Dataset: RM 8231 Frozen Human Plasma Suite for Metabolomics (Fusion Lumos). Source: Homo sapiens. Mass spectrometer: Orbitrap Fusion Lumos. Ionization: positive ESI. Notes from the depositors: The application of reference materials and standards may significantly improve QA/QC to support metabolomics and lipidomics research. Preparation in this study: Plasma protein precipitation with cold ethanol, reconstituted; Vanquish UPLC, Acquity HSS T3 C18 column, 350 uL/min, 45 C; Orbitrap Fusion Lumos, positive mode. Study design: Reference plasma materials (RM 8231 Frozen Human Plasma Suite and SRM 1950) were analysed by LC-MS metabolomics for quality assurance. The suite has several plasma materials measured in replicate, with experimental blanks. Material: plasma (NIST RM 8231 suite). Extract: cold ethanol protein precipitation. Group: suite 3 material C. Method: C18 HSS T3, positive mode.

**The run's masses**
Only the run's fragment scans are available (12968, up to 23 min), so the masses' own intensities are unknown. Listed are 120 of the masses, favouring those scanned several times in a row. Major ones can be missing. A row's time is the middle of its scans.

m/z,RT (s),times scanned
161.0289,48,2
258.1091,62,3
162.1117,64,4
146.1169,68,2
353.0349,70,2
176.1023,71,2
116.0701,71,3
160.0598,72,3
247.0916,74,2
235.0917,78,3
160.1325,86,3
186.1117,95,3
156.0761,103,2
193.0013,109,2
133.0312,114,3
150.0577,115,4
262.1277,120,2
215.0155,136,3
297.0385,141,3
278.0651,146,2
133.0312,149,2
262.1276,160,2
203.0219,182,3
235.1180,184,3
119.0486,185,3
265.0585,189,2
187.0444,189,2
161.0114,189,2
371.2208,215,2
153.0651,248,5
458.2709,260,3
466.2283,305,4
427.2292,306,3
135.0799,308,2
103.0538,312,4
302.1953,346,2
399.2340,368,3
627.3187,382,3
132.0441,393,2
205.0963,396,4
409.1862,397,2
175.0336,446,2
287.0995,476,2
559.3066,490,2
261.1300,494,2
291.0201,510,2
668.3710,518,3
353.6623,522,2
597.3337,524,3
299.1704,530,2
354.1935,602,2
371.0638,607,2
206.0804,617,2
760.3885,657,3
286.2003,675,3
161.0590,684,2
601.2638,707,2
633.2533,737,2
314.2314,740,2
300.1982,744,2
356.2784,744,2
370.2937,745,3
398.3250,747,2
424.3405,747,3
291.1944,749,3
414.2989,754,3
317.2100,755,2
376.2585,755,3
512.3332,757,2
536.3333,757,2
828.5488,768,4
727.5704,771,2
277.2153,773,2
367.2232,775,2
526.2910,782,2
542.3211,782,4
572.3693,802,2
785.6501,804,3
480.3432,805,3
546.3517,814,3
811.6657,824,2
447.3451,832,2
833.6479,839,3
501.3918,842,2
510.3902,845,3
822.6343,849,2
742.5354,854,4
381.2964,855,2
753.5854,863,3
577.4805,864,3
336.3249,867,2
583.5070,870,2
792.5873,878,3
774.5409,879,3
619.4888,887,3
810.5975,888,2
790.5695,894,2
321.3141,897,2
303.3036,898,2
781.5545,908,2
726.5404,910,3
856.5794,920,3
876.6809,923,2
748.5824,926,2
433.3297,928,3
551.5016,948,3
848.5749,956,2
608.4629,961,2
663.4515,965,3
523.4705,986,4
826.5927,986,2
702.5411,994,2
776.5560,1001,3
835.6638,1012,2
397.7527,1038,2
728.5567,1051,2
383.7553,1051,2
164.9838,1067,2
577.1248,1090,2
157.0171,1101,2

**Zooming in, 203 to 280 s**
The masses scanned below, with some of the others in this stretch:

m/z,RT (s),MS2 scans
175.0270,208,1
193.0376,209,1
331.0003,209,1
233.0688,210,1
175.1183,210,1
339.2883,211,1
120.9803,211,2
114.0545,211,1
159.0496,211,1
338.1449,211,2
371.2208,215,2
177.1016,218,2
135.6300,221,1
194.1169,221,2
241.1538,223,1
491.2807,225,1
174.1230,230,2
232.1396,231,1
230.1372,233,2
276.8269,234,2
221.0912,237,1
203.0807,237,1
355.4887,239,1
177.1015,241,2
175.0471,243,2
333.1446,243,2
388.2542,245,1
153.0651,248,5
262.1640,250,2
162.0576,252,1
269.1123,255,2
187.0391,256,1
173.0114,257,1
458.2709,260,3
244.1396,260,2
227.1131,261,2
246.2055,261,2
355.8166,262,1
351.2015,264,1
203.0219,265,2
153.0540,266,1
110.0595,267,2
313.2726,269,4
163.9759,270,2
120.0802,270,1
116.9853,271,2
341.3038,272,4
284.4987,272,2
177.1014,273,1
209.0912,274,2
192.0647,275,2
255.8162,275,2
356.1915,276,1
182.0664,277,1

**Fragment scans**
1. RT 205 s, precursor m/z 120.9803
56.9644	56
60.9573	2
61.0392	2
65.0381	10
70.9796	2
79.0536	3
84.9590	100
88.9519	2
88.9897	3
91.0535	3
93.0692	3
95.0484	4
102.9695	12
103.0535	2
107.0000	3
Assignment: Likely calcium adduct ion: CaCH5O4+.

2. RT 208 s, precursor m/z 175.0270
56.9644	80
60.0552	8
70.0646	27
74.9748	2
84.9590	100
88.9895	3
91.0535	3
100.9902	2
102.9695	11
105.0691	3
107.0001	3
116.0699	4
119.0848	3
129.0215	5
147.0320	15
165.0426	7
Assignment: Likely calcium adduct ion: CaC5H11O4+.

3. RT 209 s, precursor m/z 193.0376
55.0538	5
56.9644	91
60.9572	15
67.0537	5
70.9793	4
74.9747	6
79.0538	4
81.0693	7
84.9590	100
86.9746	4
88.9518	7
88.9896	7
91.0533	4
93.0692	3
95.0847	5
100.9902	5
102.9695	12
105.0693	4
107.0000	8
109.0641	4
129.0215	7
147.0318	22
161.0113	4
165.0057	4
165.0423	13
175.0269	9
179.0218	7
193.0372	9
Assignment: Likely calcium adduct ion: CaC5H13O5+.

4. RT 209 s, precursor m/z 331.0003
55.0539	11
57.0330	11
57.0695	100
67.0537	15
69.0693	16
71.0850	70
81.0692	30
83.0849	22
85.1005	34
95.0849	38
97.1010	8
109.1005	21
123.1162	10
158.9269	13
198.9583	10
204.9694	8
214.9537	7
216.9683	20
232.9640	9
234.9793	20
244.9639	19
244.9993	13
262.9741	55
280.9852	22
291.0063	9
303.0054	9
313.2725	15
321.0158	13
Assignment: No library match. No formula scored well. Neutral losses: C3H2O3 to 244.9993. By mass alone: 123.1162 C9H15+, 109.1005 C8H13+, 97.1010 C7H13+, 95.0849 C7H11+, 85.1005 C6H13+, 83.0849 C6H11+, 81.0692 C6H9+, 71.0850 C5H11+, 69.0693 C5H9+, 67.0537 C5H7+, 57.0695 C4H9+, 57.0330 C3H5O+, 55.0539 C4H7+.

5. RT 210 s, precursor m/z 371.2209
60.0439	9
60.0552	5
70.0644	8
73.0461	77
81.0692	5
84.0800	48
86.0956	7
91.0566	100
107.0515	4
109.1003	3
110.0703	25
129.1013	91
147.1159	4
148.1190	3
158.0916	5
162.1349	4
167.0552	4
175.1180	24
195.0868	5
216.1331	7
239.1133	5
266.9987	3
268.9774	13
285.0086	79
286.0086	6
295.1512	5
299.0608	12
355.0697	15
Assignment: Likely metal adduct ion.

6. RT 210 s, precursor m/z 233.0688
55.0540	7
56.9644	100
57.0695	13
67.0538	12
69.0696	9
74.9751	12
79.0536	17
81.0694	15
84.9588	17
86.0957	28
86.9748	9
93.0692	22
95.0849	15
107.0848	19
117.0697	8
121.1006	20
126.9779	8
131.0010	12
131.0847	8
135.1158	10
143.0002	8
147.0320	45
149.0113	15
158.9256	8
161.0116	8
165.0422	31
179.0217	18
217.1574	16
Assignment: Likely calcium adduct ion: CaC8H17O5+.

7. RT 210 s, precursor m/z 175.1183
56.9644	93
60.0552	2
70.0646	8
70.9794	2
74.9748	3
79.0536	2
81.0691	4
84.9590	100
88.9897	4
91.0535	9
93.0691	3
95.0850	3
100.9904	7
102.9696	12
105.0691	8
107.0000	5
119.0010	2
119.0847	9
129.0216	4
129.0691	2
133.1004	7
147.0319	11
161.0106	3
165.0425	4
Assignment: Best ion formula, uncertain: C6H15N4O2+. The call may need more than this one scan. Some main peaks are unassigned, so the spectrum may be mixed.

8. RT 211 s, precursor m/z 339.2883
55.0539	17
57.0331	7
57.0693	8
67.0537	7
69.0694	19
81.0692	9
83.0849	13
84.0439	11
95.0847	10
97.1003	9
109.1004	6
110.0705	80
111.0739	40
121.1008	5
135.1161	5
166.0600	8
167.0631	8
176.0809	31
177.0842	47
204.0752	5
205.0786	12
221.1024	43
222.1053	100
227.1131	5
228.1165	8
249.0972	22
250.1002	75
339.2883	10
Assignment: Best ion formula, uncertain: C21H39O3+. Some main peaks are unassigned, so the spectrum may be mixed.

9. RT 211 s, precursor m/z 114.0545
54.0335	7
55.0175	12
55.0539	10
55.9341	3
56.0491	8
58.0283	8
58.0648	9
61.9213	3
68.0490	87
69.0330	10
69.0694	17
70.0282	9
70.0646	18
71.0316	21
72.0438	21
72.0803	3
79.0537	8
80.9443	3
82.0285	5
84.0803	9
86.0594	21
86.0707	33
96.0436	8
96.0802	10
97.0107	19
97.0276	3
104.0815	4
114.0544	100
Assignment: Ion C5H8NO2+, likely [M+H]+ of C5H7NO2; structure open.
Peaks:
  114.0544 C5H8NO2+ precursor
  96.0436 C5H6NO+ (H2O lost)
  86.0594 C4H8NO+ (CO lost)
  82.0285 C4H4NO+ (CH4O lost)
  72.0438 C3H6NO+ (C2H2O lost)
  70.0646 C4H8N+ (CO2 lost)
  70.0282 C3H4NO+ (C2H4O lost)
  69.0330 C4H5O+ (CH3NO lost)
  68.0490 C4H6N+ (CH2O2 lost)
  58.0648 C3H8N+ (C2O2 lost)
  58.0283 C2H4NO+ (C3H4O lost)
  56.0491 C3H6N+ (C2H2O2 lost)
  55.0539 C4H7+ (CHNO2 lost)
  55.0175 C3H3O+ (C2H5NO lost)
  54.0335 C3H4N+ (C2H4O2 lost)

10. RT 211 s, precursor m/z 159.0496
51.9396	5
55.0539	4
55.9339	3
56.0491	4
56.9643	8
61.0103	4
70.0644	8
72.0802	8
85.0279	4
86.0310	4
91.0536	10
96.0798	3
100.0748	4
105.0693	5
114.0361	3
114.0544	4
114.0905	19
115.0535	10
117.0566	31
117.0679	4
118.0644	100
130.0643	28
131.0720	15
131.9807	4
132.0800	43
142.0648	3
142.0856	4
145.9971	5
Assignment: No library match. No formula scored well.

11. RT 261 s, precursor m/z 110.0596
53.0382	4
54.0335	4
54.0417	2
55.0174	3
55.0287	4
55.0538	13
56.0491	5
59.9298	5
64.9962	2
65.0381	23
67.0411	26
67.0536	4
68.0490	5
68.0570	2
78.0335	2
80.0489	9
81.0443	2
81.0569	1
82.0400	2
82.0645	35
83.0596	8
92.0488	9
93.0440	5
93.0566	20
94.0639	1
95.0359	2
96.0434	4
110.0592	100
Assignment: The ion is C6H8NO+. May be an in-source fragment.
Peaks:
  110.0592 C6H8NO+ precursor
  96.0434 C5H6NO+ (CH2 lost)
  93.0566 C6H7N+•
  92.0488 C6H6N+ (H2O lost)
  82.0645 C5H8N+ (CO lost)
  80.0489 C5H6N+ (CH2O lost)
  78.0335 C5H4N+ (CH4O lost)
  68.0490 C4H6N+ (C2H2O lost)
  67.0536 C5H7+ (HNCO lost)
  65.0381 C5H5+ (CH3NO lost)
  56.0491 C3H6N+ (C3H2O lost)
  55.0538 C4H7+ (C2HNO lost)
  55.0174 C3H3O+ (C3H5N lost)
  54.0335 C3H4N+ (C3H4O lost)
  53.0382 C4H5+ (C2H3NO lost)

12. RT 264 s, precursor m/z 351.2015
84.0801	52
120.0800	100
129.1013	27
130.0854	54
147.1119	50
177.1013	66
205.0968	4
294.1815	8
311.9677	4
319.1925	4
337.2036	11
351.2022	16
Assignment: Ion C17H27N4O4+, likely [M+H]+ of C17H26N4O4; structure open.
Peaks:
  351.2022 C17H27N4O4+ precursor
  177.1013 C10H13N2O+ (C7H14N2O3 lost)
  147.1119 C6H15N2O2+
  130.0854 C6H12NO2+
  129.1013 C6H13N2O+
  120.0800 C8H10N+
  84.0801 C5H10N+
Ranked candidates for C17H26N4O4 [M+H]+:
  glycylphenylalanyllysine, NCCCCC(NC(=O)C(Cc1ccccc1)NC(=O)CN)C(=O)O (0.57)
  something else (0.43)

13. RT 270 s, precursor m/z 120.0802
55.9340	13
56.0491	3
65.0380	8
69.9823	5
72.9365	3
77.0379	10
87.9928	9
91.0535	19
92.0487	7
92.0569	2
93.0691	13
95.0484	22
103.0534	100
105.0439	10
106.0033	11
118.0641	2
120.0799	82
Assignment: The ion is C8H10N+.
Peaks:
  120.0799 C8H10N+ precursor
  103.0534 C8H7+ (NH3 lost)
  93.0691 C7H9+ (HCN lost)
  92.0487 C6H6N+ (C2H4 lost)
  91.0535 C7H7+ (CH3N lost)
  77.0379 C6H5+ (C2H5N lost)
  65.0380 C5H5+ (C3H5N lost)

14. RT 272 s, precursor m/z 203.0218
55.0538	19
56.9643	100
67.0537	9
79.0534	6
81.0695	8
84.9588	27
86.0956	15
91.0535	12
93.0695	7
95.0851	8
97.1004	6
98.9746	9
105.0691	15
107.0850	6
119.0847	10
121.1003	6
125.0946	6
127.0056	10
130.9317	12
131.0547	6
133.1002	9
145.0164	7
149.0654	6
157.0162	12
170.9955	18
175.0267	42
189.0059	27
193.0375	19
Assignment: Likely calcium adduct ion: CaC6H11O5+.

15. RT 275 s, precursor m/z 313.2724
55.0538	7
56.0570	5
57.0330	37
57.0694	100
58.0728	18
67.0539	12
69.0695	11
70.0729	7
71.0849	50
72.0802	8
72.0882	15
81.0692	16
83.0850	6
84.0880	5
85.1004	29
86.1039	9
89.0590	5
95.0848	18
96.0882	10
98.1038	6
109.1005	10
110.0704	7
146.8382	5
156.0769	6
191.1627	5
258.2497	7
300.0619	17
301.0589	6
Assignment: Probably MG 16:0, C19H38O4, as [M+H-H2O]+.
Peaks:
  191.1627 C10H23O3+ (C9H14 lost)
  109.1005 C8H13+
  95.0848 C7H11+
  85.1004 C6H13+
  83.0850 C6H11+
  81.0692 C6H9+
  71.0849 C5H11+
  69.0695 C5H9+
  67.0539 C5H7+
  57.0694 C4H9+
  57.0330 C3H5O+
  55.0538 C4H7+

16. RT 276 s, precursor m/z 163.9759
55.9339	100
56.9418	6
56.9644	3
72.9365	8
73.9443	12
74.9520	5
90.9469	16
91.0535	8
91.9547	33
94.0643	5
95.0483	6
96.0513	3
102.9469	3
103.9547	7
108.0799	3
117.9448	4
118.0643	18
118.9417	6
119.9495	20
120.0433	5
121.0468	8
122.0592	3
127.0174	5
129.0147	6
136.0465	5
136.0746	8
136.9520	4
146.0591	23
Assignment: Likely iron adduct ion: FeC3H8O4+.

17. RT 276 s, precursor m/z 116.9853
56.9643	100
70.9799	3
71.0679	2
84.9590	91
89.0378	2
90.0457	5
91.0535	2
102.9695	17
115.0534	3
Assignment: Likely inorganic or metal-containing ion.

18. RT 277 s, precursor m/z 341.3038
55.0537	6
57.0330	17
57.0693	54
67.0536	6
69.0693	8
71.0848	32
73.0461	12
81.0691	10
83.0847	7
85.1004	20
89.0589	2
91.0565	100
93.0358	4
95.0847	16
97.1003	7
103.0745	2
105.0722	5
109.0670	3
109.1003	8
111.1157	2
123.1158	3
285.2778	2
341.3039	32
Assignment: The ion is C21H41O3+.
Peaks:
  341.3039 C21H41O3+ precursor
  109.1003 C8H13+
  97.1003 C7H13+
  95.0847 C7H11+
  85.1004 C6H13+
  83.0847 C6H11+
  81.0691 C6H9+
  71.0848 C5H11+
  69.0693 C5H9+
  67.0536 C5H7+
  57.0693 C4H9+
  57.0330 C3H5O+
  55.0537 C4H7+

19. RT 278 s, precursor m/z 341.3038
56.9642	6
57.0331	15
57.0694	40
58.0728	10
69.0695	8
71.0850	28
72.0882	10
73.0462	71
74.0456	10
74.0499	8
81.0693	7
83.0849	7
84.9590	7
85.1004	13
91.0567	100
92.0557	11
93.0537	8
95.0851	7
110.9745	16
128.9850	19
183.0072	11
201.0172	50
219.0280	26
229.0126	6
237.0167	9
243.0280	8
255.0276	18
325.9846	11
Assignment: The ion is C21H41O3+. This scan alone may not settle the call. Some main peaks are unassigned, so the spectrum may be mixed.

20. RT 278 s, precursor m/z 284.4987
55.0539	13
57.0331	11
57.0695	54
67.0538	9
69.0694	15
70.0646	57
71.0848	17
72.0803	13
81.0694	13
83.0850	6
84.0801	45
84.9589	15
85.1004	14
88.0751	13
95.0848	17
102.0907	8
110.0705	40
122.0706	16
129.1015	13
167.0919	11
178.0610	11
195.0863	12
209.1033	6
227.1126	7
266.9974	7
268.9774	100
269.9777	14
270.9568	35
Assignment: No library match. No formula scored well. By mass alone: 84.0801 C5H10N+, 83.0850 C6H11+, 81.0694 C6H9+, 72.0803 C4H10N+, 71.0848 C5H11+, 70.0646 C4H8N+, 69.0694 C5H9+, 67.0538 C5H7+, 57.0695 C4H9+, 57.0331 C3H5O+, 55.0539 C4H7+. Commonly read as 84.0801 (lysine or pipecolate immonium), 70.0646 (proline immonium), though other structures fit.

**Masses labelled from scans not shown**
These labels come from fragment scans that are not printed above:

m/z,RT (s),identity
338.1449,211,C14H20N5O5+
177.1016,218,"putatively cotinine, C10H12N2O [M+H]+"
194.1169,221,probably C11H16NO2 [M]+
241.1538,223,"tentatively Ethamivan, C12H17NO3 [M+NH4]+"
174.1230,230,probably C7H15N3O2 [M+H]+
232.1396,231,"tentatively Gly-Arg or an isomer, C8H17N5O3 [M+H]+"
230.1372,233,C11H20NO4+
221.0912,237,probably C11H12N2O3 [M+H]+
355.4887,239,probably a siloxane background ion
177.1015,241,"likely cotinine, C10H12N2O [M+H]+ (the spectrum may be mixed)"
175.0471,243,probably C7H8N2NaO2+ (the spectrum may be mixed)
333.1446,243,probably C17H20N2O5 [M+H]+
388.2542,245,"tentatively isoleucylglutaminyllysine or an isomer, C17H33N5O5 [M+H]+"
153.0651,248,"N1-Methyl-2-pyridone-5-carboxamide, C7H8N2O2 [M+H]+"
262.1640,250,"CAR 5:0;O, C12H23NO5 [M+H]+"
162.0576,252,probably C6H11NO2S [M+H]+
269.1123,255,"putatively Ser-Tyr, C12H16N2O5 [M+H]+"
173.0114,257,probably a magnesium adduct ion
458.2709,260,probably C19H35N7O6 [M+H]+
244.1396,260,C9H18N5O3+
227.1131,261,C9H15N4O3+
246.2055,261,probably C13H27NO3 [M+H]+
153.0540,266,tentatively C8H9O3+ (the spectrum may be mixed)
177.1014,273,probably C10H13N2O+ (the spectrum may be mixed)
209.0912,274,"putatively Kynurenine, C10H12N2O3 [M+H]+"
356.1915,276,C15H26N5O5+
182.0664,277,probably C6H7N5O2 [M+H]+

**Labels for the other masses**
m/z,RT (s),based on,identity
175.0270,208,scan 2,probably a calcium adduct ion
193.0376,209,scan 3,probably a calcium adduct ion
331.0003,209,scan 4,unknown
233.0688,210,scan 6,probably a calcium adduct ion
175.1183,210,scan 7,tentatively C6H15N4O2+ (the spectrum may be mixed)
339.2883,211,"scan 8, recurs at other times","tentatively C21H39O3+ (the spectrum may be mixed) (perhaps background, or a peak's tail)"
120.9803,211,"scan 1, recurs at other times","probably a calcium adduct ion (perhaps background, or a peak's tail)"
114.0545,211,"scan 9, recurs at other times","probably C5H7NO2 [M+H]+ (perhaps background, or a peak's tail)"
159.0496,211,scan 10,unknown
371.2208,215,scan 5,probably a metal adduct ion
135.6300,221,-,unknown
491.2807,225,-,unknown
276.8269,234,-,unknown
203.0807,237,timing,probably [M+H-H2O]+ of the molecule that gives 221.0912 (C11H12N2O3)
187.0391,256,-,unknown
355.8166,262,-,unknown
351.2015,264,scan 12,probably C17H26N4O4 [M+H]+
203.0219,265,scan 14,probably a calcium adduct ion
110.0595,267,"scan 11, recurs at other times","C6H8NO+ (perhaps background, or a peak's tail)"
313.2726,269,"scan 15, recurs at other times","likely MG 16:0, C19H38O4 [M+H-H2O]+ (perhaps background, or a peak's tail)"
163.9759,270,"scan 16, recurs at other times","probably an iron adduct ion (perhaps background, or a peak's tail)"
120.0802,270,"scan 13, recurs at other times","C8H10N+ (perhaps background, or a peak's tail)"
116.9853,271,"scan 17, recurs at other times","probably an inorganic or metal-containing ion (perhaps background, or a peak's tail)"
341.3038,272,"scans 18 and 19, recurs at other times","C21H41O3+ (perhaps background, or a peak's tail)"
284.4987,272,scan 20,unknown
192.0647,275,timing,probably [M+H-NH3]+ of the molecule that gives 209.0912 (putatively Kynurenine)
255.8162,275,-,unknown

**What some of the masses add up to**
- At 237 s, 2 masses probably come from one molecule, C11H12N2O3: 221.0912 [M+H]+ and 203.0807 [M+H-H2O]+.
- At 274 s, 2 masses probably come from one molecule, putatively Kynurenine (C10H12N2O3): 209.0912 [M+H]+ and 192.0647 [M+H-NH3]+.